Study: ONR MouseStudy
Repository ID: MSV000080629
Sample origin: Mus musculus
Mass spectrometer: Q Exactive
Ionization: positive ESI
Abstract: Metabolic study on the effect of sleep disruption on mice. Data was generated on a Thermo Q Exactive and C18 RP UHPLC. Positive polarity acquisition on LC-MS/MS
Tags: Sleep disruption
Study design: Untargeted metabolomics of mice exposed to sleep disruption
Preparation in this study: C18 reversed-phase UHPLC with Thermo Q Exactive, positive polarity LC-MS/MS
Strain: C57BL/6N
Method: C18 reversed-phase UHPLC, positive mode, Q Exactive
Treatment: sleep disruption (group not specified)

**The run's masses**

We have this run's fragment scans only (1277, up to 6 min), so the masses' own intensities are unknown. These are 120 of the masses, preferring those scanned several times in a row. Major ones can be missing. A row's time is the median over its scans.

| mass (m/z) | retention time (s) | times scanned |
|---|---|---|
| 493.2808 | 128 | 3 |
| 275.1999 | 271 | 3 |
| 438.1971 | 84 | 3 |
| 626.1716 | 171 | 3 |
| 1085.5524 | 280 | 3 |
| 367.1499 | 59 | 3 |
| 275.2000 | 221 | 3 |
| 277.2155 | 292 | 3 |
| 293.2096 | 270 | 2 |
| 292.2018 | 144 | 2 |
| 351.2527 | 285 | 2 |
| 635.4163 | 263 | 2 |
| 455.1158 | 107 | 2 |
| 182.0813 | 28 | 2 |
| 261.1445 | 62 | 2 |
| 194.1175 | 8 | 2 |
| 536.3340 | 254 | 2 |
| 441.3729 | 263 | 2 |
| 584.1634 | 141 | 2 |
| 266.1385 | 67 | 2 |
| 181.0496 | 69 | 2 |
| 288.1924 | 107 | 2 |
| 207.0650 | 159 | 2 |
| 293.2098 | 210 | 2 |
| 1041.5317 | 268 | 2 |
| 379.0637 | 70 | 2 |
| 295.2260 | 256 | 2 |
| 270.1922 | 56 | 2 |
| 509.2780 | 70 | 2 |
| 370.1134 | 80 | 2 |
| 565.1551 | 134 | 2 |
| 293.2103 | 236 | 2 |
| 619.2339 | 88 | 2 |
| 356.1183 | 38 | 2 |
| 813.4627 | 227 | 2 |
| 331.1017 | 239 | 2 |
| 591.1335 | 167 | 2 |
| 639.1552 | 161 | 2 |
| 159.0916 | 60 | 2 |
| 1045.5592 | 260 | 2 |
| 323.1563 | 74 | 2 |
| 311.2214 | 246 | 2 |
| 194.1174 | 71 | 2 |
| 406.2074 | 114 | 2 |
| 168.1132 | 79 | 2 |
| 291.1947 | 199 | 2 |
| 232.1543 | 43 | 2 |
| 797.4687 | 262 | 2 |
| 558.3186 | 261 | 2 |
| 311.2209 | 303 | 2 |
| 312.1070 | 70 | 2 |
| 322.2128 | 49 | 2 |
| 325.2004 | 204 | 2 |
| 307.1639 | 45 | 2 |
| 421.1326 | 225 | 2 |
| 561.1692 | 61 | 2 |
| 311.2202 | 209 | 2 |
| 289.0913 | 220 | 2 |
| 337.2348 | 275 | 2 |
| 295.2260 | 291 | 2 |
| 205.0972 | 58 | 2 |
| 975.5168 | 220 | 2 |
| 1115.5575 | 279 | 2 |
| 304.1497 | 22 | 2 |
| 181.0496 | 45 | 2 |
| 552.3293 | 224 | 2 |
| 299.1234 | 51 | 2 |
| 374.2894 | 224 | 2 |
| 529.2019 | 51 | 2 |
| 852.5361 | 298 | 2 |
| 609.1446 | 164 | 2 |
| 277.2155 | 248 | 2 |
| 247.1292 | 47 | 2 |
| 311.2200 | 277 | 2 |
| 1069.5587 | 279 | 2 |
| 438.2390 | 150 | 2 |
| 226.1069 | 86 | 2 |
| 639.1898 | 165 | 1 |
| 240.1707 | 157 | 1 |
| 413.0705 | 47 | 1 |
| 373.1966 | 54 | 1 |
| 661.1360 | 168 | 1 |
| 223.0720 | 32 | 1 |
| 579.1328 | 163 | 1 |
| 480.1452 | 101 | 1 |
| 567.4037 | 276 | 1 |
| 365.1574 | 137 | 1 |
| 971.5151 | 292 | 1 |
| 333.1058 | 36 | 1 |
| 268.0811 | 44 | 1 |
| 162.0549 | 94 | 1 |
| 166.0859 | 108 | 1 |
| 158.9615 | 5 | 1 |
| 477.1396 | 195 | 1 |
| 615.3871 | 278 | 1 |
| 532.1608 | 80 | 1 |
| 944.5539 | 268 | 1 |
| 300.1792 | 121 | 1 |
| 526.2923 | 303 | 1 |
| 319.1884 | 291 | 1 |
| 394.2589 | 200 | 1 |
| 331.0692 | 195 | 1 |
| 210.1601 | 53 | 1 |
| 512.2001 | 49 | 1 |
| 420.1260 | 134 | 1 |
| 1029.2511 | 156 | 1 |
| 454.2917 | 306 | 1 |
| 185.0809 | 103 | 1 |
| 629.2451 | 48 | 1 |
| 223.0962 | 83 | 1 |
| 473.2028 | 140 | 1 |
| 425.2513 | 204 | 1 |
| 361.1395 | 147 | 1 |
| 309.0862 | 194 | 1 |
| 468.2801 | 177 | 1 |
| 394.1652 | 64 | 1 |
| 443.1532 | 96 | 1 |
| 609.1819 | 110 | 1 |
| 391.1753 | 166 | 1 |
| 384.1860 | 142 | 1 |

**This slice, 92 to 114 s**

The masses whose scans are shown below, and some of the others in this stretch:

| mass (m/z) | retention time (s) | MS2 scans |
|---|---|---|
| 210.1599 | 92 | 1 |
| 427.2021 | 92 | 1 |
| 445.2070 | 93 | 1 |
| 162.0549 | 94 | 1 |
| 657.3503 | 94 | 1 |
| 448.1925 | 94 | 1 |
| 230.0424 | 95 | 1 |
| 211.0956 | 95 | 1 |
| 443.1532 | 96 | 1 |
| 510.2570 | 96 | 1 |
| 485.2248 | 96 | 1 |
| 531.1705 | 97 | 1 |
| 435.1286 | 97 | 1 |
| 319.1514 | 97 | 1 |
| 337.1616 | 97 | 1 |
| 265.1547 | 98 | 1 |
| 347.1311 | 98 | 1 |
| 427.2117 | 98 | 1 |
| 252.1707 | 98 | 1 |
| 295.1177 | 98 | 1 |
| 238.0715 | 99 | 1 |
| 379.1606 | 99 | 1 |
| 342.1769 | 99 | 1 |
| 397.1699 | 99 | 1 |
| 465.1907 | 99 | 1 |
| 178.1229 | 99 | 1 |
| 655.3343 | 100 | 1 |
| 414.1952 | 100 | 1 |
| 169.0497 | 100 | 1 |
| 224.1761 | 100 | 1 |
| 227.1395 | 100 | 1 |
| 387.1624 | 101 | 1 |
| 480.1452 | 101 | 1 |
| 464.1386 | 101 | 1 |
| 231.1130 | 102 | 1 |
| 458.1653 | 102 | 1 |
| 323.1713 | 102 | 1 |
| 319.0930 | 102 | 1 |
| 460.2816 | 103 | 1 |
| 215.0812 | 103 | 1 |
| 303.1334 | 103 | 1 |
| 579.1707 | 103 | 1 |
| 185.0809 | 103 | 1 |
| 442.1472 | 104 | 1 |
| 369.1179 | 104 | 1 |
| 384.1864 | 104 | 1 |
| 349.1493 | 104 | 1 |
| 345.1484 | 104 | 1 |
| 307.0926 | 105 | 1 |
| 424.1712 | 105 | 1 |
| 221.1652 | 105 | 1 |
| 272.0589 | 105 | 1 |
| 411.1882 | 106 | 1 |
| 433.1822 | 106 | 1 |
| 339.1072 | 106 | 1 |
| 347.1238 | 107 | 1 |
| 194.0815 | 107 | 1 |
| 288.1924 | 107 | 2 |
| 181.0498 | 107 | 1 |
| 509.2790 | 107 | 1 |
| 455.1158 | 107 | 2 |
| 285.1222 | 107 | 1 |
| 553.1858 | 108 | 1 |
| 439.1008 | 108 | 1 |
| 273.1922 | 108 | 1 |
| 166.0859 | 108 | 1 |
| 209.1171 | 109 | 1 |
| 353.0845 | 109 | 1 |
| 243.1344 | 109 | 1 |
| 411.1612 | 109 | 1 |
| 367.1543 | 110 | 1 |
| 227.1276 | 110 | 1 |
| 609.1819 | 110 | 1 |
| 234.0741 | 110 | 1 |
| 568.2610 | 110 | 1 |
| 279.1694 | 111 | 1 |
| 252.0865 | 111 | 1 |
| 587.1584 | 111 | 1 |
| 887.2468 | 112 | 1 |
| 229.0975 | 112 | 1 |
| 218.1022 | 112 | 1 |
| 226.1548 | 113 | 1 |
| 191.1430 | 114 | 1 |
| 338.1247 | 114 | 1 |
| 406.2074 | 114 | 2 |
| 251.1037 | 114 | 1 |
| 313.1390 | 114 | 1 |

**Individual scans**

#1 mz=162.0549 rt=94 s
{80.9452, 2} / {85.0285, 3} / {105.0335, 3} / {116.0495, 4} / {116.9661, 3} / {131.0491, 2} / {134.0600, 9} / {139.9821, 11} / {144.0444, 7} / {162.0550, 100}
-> Likely formula C9H7NO2 ([M+H]+, ion C9H8NO2+). (p = 0.80).
Ranked candidates for C9H7NO2 [M+H]+:
2,4-Quinolinediol, Oc1cc(O)c2ccccc2n1 0.13
2,3-dihydroisoquinoline-1,4-dione, O=C1CNC(=O)c2ccccc21 0.04
quinoline-2,6-diol, Oc1ccc2nc(O)ccc2c1 0.03
1,2-dihydroisoquinoline-3,4-dione, O=C1NCc2ccccc2C1=O 0.03
none of these 0.77
Peak formulas, by exact mass:
162.0550 = precursor
144.0444 = C9H6NO+
134.0600 = C8H8NO+
116.0495 = C8H6N+
105.0335 = C7H5O+
85.0285 = C4H5O2+

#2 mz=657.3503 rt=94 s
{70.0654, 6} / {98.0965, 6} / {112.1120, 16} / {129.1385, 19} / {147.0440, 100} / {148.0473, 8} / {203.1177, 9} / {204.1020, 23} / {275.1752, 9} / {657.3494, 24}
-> Ion formula probably C34H49N4O9+. (p = 0.74).
Ranked candidates for C34H48N4O9 [M+H]+:
O=C1CC(c2ccc(O)cc2)NCCCNCCCCN(C(=O)C=Cc2ccc(OC3OC(CO)C(O)C(O)C3O)cc2)CCCN1 (in silico) 0.11
O=C1CC(c2ccc(OC3OC(CO)C(O)C(O)C3O)cc2)NCCCNCCCCN(C(=O)C=Cc2ccc(O)cc2)CCCN1 (in silico) 0.03
none of these 0.86
Peak formulas, by exact mass:
657.3494 = precursor
275.1752 = C16H23N2O2+
204.1020 = C12H14NO2+
203.1177 = C12H15N2O+
147.0440 = C9H7O2+
129.1385 = C7H17N2+
112.1120 = C7H14N+
98.0965 = C6H12N+
70.0654 = C4H8N+

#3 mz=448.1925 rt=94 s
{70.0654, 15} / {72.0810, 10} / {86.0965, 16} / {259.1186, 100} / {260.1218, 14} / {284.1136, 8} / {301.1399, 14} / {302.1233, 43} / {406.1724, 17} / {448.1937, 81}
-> Ion formula probably C19H26N7O6+. (p = 0.60). Likely class: Carboxylic acids and derivatives.
Ranked candidates for C19H25N7O6 [M+H]+:
NC1=NC2NCC(CNc3ccc(C(=O)NC(CCC(=O)O)C(=O)O)cc3)NC2C(=O)N1 0.33
none of these 0.67
Peak formulas, by exact mass:
448.1937 = precursor
406.1724 = C18H24N5O6+
302.1233 = C14H16N5O3+
86.0965 = C5H12N+
72.0810 = C4H10N+
70.0654 = C4H8N+

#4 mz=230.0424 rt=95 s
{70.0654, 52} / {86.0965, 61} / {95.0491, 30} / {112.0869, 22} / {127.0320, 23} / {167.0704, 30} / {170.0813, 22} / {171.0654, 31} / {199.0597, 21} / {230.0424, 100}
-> Small ions: 70.0654 C4H8N+. Often a marker: 70.0654 (proline immonium); isomers are possible.

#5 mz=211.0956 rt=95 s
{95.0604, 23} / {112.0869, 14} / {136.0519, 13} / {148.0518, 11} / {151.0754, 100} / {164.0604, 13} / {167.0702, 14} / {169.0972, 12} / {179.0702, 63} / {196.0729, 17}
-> Ion formula probably C11H15O4+. (p = 0.89).
Peak formulas, by exact mass:
196.0729 = C10H12O4+•
179.0702 = C10H11O3+
167.0702 = C9H11O3+
151.0754 = C9H11O2+
148.0518 = C9H8O2+•
136.0519 = C8H8O2+•

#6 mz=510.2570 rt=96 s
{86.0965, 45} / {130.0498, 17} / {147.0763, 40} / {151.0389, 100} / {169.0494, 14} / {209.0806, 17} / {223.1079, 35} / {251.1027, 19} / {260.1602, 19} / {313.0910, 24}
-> Ion formula probably C22H40NO12+. A better scan would help confirm this. (p = 0.69).
Peak formulas, by exact mass:
209.0806 = C11H13O4+
169.0494 = C8H9O4+
151.0389 = C8H7O3+

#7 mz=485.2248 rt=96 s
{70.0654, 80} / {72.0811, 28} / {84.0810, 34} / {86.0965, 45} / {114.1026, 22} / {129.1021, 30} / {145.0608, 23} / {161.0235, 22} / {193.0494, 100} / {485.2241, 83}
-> Small ions: 145.0608 C5H9N2O3+, 86.0965 C5H12N+, 84.0810 C5H10N+, 72.0811 C4H10N+, 70.0654 C4H8N+. Often a marker: 86.0965 (leucine or isoleucine immonium), 84.0810 (lysine or pipecolate immonium), 70.0654 (proline immonium); isomers are possible.

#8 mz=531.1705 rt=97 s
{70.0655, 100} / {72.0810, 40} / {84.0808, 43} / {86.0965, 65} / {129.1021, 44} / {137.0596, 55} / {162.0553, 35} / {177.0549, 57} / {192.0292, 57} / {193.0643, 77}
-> Small ions: 86.0965 C5H12N+, 84.0808 C5H10N+, 72.0810 C4H10N+, 70.0655 C4H8N+. Often a marker: 86.0965 (leucine or isoleucine immonium), 84.0808 (lysine or pipecolate immonium), 70.0655 (proline immonium); isomers are possible.

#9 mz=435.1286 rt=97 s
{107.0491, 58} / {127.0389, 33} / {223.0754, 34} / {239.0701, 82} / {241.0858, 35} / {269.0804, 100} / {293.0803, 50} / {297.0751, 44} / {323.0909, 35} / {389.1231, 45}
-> Mass differences fit CH2O2 to 389.1231.

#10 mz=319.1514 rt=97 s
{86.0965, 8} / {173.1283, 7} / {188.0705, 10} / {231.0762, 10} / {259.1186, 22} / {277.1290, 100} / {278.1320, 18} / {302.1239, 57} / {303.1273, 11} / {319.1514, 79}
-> Ion formula probably C14H19N6O3+. (p = 0.77).
Peak formulas, by exact mass:
319.1514 = precursor
302.1239 = C14H16N5O3+
277.1290 = C13H17N4O3+
259.1186 = C13H15N4O2+
231.0762 = C12H11N2O3+
188.0705 = C11H10NO2+
86.0965 = C5H12N+

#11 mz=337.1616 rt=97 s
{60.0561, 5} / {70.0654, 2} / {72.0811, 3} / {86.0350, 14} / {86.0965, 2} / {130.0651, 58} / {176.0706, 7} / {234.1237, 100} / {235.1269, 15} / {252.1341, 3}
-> Ion formula probably C14H21N6O4+. This ion alone may not settle the call. (p = 0.67).
Peak formulas, by exact mass:
234.1237 = C12H16N3O2+
176.0706 = C10H10NO2+
130.0651 = C9H8N+

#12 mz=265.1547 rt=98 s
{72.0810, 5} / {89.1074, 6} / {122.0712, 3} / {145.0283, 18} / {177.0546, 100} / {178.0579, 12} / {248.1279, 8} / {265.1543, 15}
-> Neutral formula C14H20N2O3 ([M+H]+); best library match Feruloylputrescine, SMILES COc1cc(C=CC(=O)NCCCCN)ccc1O.
Peak formulas, by exact mass:
265.1543 = precursor
248.1279 = C14H18NO3+
177.0546 = C10H9O3+ feruloyl acylium
145.0283 = C9H5O2+
89.1074 = C4H13N2+ (*NCCCCN)
72.0810 = C4H10N+ (*CCCCN)

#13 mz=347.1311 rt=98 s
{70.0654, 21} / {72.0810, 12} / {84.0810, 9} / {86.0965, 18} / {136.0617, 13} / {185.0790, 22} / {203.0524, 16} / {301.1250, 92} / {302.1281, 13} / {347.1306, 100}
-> Mass differences fit CH2O2 to 301.1250, C6H10O5 to 185.0790. Small ions: 86.0965 C5H12N+, 84.0810 C5H10N+, 72.0810 C4H10N+, 70.0654 C4H8N+. Often a marker: 86.0965 (leucine or isoleucine immonium), 70.0654 (proline immonium); isomers are possible.

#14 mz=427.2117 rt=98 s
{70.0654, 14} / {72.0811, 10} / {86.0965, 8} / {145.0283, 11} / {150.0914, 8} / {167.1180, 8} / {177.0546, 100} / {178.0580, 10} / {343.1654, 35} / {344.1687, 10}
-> Small ions: 86.0965 C5H12N+, 72.0811 C4H10N+, 70.0654 C4H8N+.

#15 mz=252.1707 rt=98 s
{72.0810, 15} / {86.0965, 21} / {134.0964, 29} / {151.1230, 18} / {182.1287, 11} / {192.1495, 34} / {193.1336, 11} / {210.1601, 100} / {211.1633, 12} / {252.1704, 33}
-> Likely formula C13H21N3O2 ([M+H]+, ion C13H22N3O2+). A better scan would help confirm this. (p = 0.72).
Peak formulas, by exact mass:
252.1704 = precursor
210.1601 = C11H20N3O+
193.1336 = C11H17N2O+
192.1495 = C11H18N3+
182.1287 = C9H16N3O+
151.1230 = C9H15N2+
134.0964 = C9H12N+
86.0965 = C5H12N+
72.0810 = C4H10N+

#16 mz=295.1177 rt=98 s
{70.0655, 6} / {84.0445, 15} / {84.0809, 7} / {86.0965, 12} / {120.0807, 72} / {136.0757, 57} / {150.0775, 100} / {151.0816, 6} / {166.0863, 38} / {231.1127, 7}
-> Small ions: 120.0807 C8H10N+, 86.0965 C5H12N+, 84.0809 C5H10N+, 84.0445 C4H6NO+, 70.0655 C4H8N+. Often a marker: 120.0807 (phenylalanine immonium); isomers are possible.

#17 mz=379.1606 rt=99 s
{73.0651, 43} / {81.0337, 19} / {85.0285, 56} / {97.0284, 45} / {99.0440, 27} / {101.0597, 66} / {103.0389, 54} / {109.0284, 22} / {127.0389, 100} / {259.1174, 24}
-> Ion formula C16H27O10+; adduct and structure open. (p = 0.97).
Peak formulas, by exact mass:
259.1174 = C12H19O6+
127.0389 = C6H7O3+
109.0284 = C6H5O2+
103.0389 = C4H7O3+
101.0597 = C5H9O2+
99.0440 = C5H7O2+
97.0284 = C5H5O2+
85.0285 = C4H5O2+
81.0337 = C5H5O+
73.0651 = C4H9O+

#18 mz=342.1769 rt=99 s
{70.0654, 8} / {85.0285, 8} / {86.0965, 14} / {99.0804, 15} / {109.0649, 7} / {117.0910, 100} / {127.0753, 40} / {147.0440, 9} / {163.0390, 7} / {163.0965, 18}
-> Likely formula C13H24O9 ([M+NH4]+, ion C13H28NO9+). (p = 0.95). Likely class: Fatty Acyls.
Peak formulas, by exact mass:
163.0965 = C7H15O4+
163.0390 = C9H7O3+
147.0440 = C9H7O2+
127.0753 = C7H11O2+
117.0910 = C6H13O2+
109.0649 = C7H9O+
99.0804 = C6H11O+
85.0285 = C4H5O2+

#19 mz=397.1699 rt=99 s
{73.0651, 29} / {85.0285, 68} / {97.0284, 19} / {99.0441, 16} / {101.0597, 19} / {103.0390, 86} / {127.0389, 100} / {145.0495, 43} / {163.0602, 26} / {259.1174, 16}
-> Mass differences fit C12H20O10 to 73.0651. Small ions: 103.0390 C4H7O3+, 85.0285 C4H5O2+, 73.0651 C4H9O+.

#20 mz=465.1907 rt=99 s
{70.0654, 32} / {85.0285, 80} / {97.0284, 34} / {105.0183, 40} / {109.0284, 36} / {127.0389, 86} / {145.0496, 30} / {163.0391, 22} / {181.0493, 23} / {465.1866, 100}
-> Formula candidates: C21H30N4O6P+ 0.15. Small ions: 105.0183 C3H5O4+, 85.0285 C4H5O2+, 70.0654 C4H8N+. Often a marker: 70.0654 (proline immonium); isomers are possible.

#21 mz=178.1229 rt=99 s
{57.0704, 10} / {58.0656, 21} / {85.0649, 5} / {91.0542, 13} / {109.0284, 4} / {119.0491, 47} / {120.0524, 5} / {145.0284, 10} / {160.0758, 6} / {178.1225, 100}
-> Likely formula C11H15NO ([M+H]+, ion C11H16NO+). (p = 0.89).
Peak formulas, by exact mass:
178.1225 = precursor
119.0491 = C8H7O+
91.0542 = C7H7+
85.0649 = C5H9O+
58.0656 = C3H8N+
57.0704 = C4H9+

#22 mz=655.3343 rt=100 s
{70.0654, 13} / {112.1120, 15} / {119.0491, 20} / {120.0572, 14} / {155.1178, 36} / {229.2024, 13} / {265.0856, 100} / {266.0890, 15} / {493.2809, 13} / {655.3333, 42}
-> Likely formula C34H46N4O9 ([M+H]+, ion C34H47N4O9+). A better scan would help confirm this. (p = 0.81).
Peak formulas, by exact mass:
655.3333 = precursor
493.2809 = C28H37N4O4+
265.0856 = C17H13O3+
229.2024 = C11H25N4O+
155.1178 = C8H15N2O+
120.0572 = C8H8O+•
119.0491 = C8H7O+
112.1120 = C7H14N+
70.0654 = C4H8N+

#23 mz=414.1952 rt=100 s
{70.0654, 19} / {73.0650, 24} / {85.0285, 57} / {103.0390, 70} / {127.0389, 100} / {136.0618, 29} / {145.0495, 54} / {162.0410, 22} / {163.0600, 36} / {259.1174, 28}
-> Likely formula C16H28O11 ([M+NH4]+, ion C16H32NO11+). (p = 0.96).
Peak formulas, by exact mass:
163.0600 = C6H11O5+
145.0495 = C6H9O4+
127.0389 = C6H7O3+
103.0390 = C4H7O3+
85.0285 = C4H5O2+
73.0650 = C4H9O+

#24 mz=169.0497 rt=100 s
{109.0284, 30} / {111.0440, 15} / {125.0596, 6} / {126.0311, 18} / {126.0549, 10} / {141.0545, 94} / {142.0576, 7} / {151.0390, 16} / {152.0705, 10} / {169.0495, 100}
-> Likely formula C8H8O4 ([M+H]+, ion C8H9O4+). (p = 0.82).
Peak formulas, by exact mass:
169.0495 = precursor
151.0390 = C8H7O3+
141.0545 = C7H9O3+
126.0311 = C6H6O3+•
125.0596 = C7H9O2+
111.0440 = C6H7O2+
109.0284 = C6H5O2+

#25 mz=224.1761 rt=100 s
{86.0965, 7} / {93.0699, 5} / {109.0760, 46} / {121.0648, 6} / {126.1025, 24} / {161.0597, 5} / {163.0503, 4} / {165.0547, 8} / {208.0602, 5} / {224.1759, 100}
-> Ion formula probably C12H22N3O+. This spectrum alone may not be enough to confirm it. (p = 0.79).
Peak formulas, by exact mass:
224.1759 = precursor
126.1025 = C6H12N3+
121.0648 = C8H9O+
109.0760 = C6H9N2+
93.0699 = C7H9+
86.0965 = C5H12N+

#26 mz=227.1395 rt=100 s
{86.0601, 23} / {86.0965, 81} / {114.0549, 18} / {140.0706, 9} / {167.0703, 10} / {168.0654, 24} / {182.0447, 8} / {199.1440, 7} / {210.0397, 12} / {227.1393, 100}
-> Likely formula C11H18N2O3 ([M+H]+, ion C11H19N2O3+). (p = 0.99). Likely class: Carboxylic acids and derivatives.
Peak formulas, by exact mass:
227.1393 = precursor
199.1440 = C10H19N2O2+
168.0654 = C8H10NO3+
167.0703 = C9H11O3+
140.0706 = C7H10NO2+
114.0549 = C5H8NO2+
86.0965 = C5H12N+
86.0601 = C4H8NO+

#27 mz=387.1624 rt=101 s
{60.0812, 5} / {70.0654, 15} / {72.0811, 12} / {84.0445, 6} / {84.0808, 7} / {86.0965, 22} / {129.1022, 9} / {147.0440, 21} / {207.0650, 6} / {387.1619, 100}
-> Small ions: 86.0965 C5H12N+, 84.0808 C5H10N+, 84.0445 C4H6NO+, 72.0811 C4H10N+, 70.0654 C4H8N+, 60.0812 C3H10N+. Often a marker: 86.0965 (leucine or isoleucine immonium), 84.0808 (lysine or pipecolate immonium), 84.0445 (glutamate or glutamine fragment); isomers are possible.

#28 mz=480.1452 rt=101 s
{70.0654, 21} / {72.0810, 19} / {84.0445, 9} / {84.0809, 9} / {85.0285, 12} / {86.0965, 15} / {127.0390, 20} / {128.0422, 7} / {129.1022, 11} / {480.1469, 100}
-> Small ions: 86.0965 C5H12N+, 85.0285 C4H5O2+, 84.0809 C5H10N+, 84.0445 C4H6NO+, 72.0810 C4H10N+, 70.0654 C4H8N+. Often a marker: 86.0965 (leucine or isoleucine immonium), 84.0809 (lysine or pipecolate immonium), 84.0445 (glutamate or glutamine fragment); isomers are possible.

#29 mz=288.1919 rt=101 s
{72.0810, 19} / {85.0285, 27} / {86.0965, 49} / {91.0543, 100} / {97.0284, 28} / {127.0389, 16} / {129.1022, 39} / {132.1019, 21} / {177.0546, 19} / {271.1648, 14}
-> Best formula C13H25N3O4 as [M+H]+; not identified further.
Peak formulas, by exact mass:
271.1648 = C13H23N2O4+
132.1019 = C6H14NO2+
129.1022 = C6H13N2O+
127.0389 = C6H7O3+
97.0284 = C5H5O2+
91.0543 = C7H7+
86.0965 = C5H12N+
85.0285 = C4H5O2+
72.0810 = C4H10N+

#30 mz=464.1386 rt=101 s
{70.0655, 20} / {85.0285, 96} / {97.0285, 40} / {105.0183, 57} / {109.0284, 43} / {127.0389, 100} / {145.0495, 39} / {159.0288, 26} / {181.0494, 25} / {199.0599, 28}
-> Ion formula C18H26NO13+; adduct and structure open. (p = 1.00). Likely class: Tannins.
Peak formulas, by exact mass:
199.0599 = C9H11O5+
181.0494 = C9H9O4+
159.0288 = C6H7O5+
145.0495 = C6H9O4+
127.0389 = C6H7O3+
109.0284 = C6H5O2+
105.0183 = C3H5O4+
97.0285 = C5H5O2+
85.0285 = C4H5O2+

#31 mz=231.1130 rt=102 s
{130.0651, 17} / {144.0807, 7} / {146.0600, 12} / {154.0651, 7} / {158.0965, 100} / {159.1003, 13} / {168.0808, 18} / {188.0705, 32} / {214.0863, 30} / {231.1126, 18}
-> Tetrahydroharman-3-carboxylic acid, C13H14N2O2, [M+H]+, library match (level 2). SMILES CC1NC(C(=O)O)Cc2c1[nH]c1ccccc21.
Peak formulas, by exact mass:
231.1126 = precursor
214.0863 = C13H12NO2+
188.0705 = C11H10NO2+
168.0808 = C12H10N+
158.0965 = C11H12N+
154.0651 = C11H8N+
146.0600 = C9H8NO+
144.0807 = C10H10N+
130.0651 = C9H8N+ indolylmethyl (quinolinium)

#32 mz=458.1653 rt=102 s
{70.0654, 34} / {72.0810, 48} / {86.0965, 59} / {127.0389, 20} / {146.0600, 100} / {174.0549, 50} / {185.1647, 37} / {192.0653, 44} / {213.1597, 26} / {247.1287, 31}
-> Ion formula probably C20H28NO11+. (p = 0.50).
Peak formulas, by exact mass:
192.0653 = C10H10NO3+
174.0549 = C10H8NO2+
146.0600 = C9H8NO+
127.0389 = C6H7O3+
86.0965 = C5H12N+
72.0810 = C4H10N+
70.0654 = C4H8N+

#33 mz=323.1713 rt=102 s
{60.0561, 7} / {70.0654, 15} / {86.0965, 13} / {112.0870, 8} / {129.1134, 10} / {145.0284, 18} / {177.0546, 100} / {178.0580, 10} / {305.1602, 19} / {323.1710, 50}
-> Likely formula C15H22N4O4 ([M+H]+, ion C15H23N4O4+). (p = 0.92). Likely class: Cinnamic acids and derivatives.
Peak formulas, by exact mass:
323.1710 = precursor
305.1602 = C15H21N4O3+
177.0546 = C10H9O3+
145.0284 = C9H5O2+
129.1134 = C5H13N4+
112.0870 = C5H10N3+
86.0965 = C5H12N+
70.0654 = C4H8N+

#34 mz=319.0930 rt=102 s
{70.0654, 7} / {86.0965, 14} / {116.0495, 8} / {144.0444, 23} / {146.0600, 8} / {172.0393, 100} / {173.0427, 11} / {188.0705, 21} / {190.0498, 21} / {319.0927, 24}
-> Likely formula C15H14N2O6 ([M+H]+, ion C15H15N2O6+). (p = 0.94).
Ranked candidates for C15H14N2O6 [M+H]+:
N#CC(=Cc1ccc(O)cc1)C(=O)NC(CCC(=O)O)C(=O)O (in silico) 0.22
none of these 0.78
Peak formulas, by exact mass:
319.0927 = precursor
190.0498 = C10H8NO3+
188.0705 = C11H10NO2+
172.0393 = C10H6NO2+
146.0600 = C9H8NO+
144.0444 = C9H6NO+
116.0495 = C8H6N+
70.0654 = C4H8N+

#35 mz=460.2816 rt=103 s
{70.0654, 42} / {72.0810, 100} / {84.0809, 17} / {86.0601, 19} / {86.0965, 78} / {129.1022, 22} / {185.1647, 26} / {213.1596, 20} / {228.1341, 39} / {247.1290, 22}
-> Ion formula probably C21H44NNaO6P+. This spectrum alone may not be enough to confirm it. (p = 0.58).
Peak formulas, by exact mass:
86.0965 = C5H12N+
86.0601 = C4H8NO+
84.0809 = C5H10N+
72.0810 = C4H10N+
70.0654 = C4H8N+

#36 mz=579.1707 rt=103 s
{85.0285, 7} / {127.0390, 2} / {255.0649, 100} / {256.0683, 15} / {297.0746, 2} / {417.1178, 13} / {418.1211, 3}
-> Likely formula C27H30O14 ([M+H]+, ion C27H31O14+). (p = 0.95).
Peak formulas, by exact mass:
417.1178 = C21H21O9+
255.0649 = C15H11O4+
85.0285 = C4H5O2+

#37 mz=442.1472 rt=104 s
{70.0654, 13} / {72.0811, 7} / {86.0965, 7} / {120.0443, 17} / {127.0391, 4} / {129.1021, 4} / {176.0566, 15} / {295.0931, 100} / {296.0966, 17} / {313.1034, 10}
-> Tentative: folic acid (C19H19N7O6, [M+H]+), C(=O)(O)C(CCC(=O)O)NC(=O)c1ccc(NCc2cnc3[nH]c(N)nc(=O)c3n2)cc1, or a close isomer. Class: Organic acids and derivatives > Carboxylic acids and derivatives.
Peak formulas, by exact mass:
313.1034 = C14H13N6O3+
176.0566 = C7H6N5O+
120.0443 = C7H6NO+

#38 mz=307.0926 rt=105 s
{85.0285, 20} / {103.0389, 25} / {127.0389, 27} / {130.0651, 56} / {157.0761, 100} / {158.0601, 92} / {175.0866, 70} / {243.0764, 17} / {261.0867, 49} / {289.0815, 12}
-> Likely formula C14H14N2O6 ([M+H]+, ion C14H15N2O6+). (p = 0.95).
Peak formulas, by exact mass:
289.0815 = C14H13N2O5+
261.0867 = C13H13N2O4+
243.0764 = C13H11N2O3+
175.0866 = C10H11N2O+
158.0601 = C10H8NO+
157.0761 = C10H9N2+
130.0651 = C9H8N+
127.0389 = C6H7O3+
103.0389 = C4H7O3+
85.0285 = C4H5O2+

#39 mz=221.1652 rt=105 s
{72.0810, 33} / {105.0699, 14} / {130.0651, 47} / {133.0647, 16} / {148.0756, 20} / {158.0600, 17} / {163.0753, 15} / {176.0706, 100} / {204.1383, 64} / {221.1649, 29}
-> Likely formula C13H20N2O ([M+H]+, ion C13H21N2O+). Much of the strong signal is not assigned to this ion.

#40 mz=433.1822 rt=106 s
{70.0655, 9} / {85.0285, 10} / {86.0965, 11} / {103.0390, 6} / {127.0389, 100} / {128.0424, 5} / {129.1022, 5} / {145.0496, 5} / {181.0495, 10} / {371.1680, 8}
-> Formula candidates: C18H29N2O10+ 0.26. Small ions: 103.0390 C4H7O3+, 86.0965 C5H12N+, 85.0285 C4H5O2+, 70.0655 C4H8N+.

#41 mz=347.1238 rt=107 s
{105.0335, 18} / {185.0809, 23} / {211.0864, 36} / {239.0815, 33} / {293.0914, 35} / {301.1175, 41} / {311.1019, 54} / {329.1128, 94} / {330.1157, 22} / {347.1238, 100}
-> Likely formula C17H18N2O6 ([M+H]+, ion C17H19N2O6+). (p = 0.94). Likely class: Harmala alkaloids.
Ranked candidates for C17H18N2O6 [M+H]+:
O=C(O)c1cc2c([nH]c3ccccc32)c(C(O)CC(O)C(O)CO)n1 (in silico) 0.13
O=C(O)C(O)CC(O)C(O)C(O)c1nccc2c1[nH]c1ccccc12 (in silico) 0.04
none of these 0.83
Peak formulas, by exact mass:
347.1238 = precursor
329.1128 = C17H17N2O5+
311.1019 = C17H15N2O4+
301.1175 = C16H17N2O4+
293.0914 = C17H13N2O3+
239.0815 = C14H11N2O2+
211.0864 = C13H11N2O+
185.0809 = C9H13O4+
105.0335 = C7H5O+

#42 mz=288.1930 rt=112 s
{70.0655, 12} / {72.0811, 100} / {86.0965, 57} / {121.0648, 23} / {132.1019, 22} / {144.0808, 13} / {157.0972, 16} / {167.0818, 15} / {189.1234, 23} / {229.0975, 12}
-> Likely formula C13H25N3O4 ([M+H]+, ion C13H26N3O4+). (p = 0.94).
Ranked candidates for C13H25N3O4 [M+H]+:
Val-Gly-Ile, CCC(C)C(NC(=O)CNC(=O)C(N)C(C)C)C(=O)O 0.36
Val-Gly-Leu, CC(C)CC(NC(=O)CNC(=O)C(N)C(C)C)C(=O)O 0.09
none of these 0.55
Peak formulas, by exact mass:
189.1234 = C8H17N2O3+
157.0972 = C7H13N2O2+
144.0808 = C10H10N+
132.1019 = C6H14NO2+
121.0648 = C8H9O+
86.0965 = C5H12N+
72.0811 = C4H10N+
70.0655 = C4H8N+

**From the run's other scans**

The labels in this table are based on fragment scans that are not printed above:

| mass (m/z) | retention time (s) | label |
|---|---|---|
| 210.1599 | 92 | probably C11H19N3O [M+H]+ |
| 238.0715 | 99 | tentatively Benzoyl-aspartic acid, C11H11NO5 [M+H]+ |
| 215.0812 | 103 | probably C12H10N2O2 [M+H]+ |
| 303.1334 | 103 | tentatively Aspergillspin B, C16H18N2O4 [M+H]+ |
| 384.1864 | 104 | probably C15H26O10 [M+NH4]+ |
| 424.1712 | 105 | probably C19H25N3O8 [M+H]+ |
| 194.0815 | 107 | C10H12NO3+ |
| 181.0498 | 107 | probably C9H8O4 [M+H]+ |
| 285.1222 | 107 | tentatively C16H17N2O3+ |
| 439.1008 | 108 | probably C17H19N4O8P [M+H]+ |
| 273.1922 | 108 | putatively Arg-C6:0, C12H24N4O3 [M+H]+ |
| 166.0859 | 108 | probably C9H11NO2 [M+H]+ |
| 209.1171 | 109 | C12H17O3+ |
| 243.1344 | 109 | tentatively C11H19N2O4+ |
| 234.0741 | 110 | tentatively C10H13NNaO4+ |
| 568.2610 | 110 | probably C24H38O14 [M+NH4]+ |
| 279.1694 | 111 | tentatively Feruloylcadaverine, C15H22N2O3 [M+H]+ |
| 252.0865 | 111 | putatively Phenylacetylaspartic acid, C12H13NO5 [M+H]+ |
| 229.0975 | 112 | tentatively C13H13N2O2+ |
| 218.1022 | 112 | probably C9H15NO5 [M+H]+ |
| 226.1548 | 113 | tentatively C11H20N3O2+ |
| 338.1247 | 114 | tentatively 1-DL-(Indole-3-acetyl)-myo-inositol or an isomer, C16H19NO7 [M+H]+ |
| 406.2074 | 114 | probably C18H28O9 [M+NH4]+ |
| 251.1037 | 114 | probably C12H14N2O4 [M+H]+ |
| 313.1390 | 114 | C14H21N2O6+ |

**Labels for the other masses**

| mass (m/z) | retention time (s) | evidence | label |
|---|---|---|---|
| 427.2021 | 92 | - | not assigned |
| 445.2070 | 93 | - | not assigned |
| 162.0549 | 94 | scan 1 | probably C9H7NO2 [M+H]+ |
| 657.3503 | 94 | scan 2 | tentatively C34H49N4O9+ |
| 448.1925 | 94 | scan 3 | tentatively C19H26N7O6+ |
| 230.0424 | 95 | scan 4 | not assigned |
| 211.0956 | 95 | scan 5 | tentatively C11H15O4+ |
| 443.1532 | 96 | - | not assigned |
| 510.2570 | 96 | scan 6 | tentatively C22H40NO12+ |
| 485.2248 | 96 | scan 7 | not assigned |
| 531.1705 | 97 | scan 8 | not assigned |
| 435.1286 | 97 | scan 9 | not assigned |
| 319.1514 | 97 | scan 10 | tentatively C14H19N6O3+ |
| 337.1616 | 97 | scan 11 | tentatively C14H21N6O4+ |
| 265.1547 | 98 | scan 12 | putatively Feruloylputrescine, C14H20N2O3 [M+H]+ |
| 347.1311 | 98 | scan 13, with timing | probably [M+Na]+ of the molecule that gives 342.1769 (C13H24O9) |
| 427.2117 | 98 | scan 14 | not assigned |
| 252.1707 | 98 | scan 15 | probably C13H21N3O2 [M+H]+ |
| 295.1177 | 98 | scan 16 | not assigned |
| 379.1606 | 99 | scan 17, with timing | probably [M+H-H2O]+ of the molecule that gives 414.1952 (C16H28O11) |
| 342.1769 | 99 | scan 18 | probably C13H24O9 [M+NH4]+ |
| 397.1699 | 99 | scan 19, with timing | probably [M+H]+ of the molecule that gives 414.1952 (C16H28O11) |
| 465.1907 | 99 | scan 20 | not assigned |
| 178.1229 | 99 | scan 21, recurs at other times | probably C11H15NO [M+H]+ (perhaps background, or a peak's tail) |
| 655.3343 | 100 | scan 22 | probably C34H46N4O9 [M+H]+ |
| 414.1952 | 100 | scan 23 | probably C16H28O11 [M+NH4]+ |
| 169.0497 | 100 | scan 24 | probably C8H8O4 [M+H]+ |
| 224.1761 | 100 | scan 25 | tentatively C12H22N3O+ |
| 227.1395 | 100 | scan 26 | probably C11H18N2O3 [M+H]+ |
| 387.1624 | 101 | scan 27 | not assigned |
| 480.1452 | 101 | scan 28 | not assigned |
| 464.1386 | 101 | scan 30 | C18H26NO13+ |
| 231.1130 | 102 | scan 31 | putatively Tetrahydroharman-3-carboxylic acid, C13H14N2O2 [M+H]+ |
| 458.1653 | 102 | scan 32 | tentatively C20H28NO11+ |
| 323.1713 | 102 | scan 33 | probably C15H22N4O4 [M+H]+ |
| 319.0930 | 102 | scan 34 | probably C15H14N2O6 [M+H]+ |
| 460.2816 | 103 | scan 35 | tentatively C21H44NNaO6P+ |
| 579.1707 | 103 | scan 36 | probably C27H30O14 [M+H]+ |
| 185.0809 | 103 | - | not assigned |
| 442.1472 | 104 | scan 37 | tentatively folic acid or an isomer, C19H19N7O6 [M+H]+ |
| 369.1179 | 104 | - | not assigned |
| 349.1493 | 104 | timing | probably [M+H-H2O]+ of the molecule that gives 384.1864 (C15H26O10) |
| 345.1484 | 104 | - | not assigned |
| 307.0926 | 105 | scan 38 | probably C14H14N2O6 [M+H]+ |
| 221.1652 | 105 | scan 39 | probably C13H20N2O [M+H]+ (the spectrum may be mixed) |
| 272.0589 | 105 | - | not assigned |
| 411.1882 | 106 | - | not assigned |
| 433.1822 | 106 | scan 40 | not assigned |
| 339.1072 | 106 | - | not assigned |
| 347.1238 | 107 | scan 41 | probably C17H18N2O6 [M+H]+ |
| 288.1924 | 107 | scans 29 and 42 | probably C13H25N3O4 [M+H]+ |
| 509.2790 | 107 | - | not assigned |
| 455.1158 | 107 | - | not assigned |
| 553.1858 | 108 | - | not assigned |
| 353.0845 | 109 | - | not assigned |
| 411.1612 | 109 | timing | probably [M+Na]+ of the molecule that gives 406.2074 (C18H28O9) |
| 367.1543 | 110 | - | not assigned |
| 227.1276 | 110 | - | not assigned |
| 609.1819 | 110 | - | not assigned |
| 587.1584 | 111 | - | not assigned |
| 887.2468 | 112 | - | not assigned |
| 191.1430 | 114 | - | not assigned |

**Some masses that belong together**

- At 99 s, 2 masses probably come from one molecule, C13H24O9: 342.1769 [M+NH4]+ and 347.1311 [M+Na]+.
- At 100 s, 3 masses probably come from one molecule, C16H28O11: 414.1952 [M+NH4]+, 397.1699 [M+H]+ and 379.1606 [M+H-H2O]+.
- At 104 s, 2 masses probably come from one molecule, C15H26O10: 384.1864 [M+NH4]+ and 349.1493 [M+H-H2O]+.
- At 114 s, 2 masses probably come from one molecule, C18H28O9: 406.2074 [M+NH4]+ and 411.1612 [M+Na]+.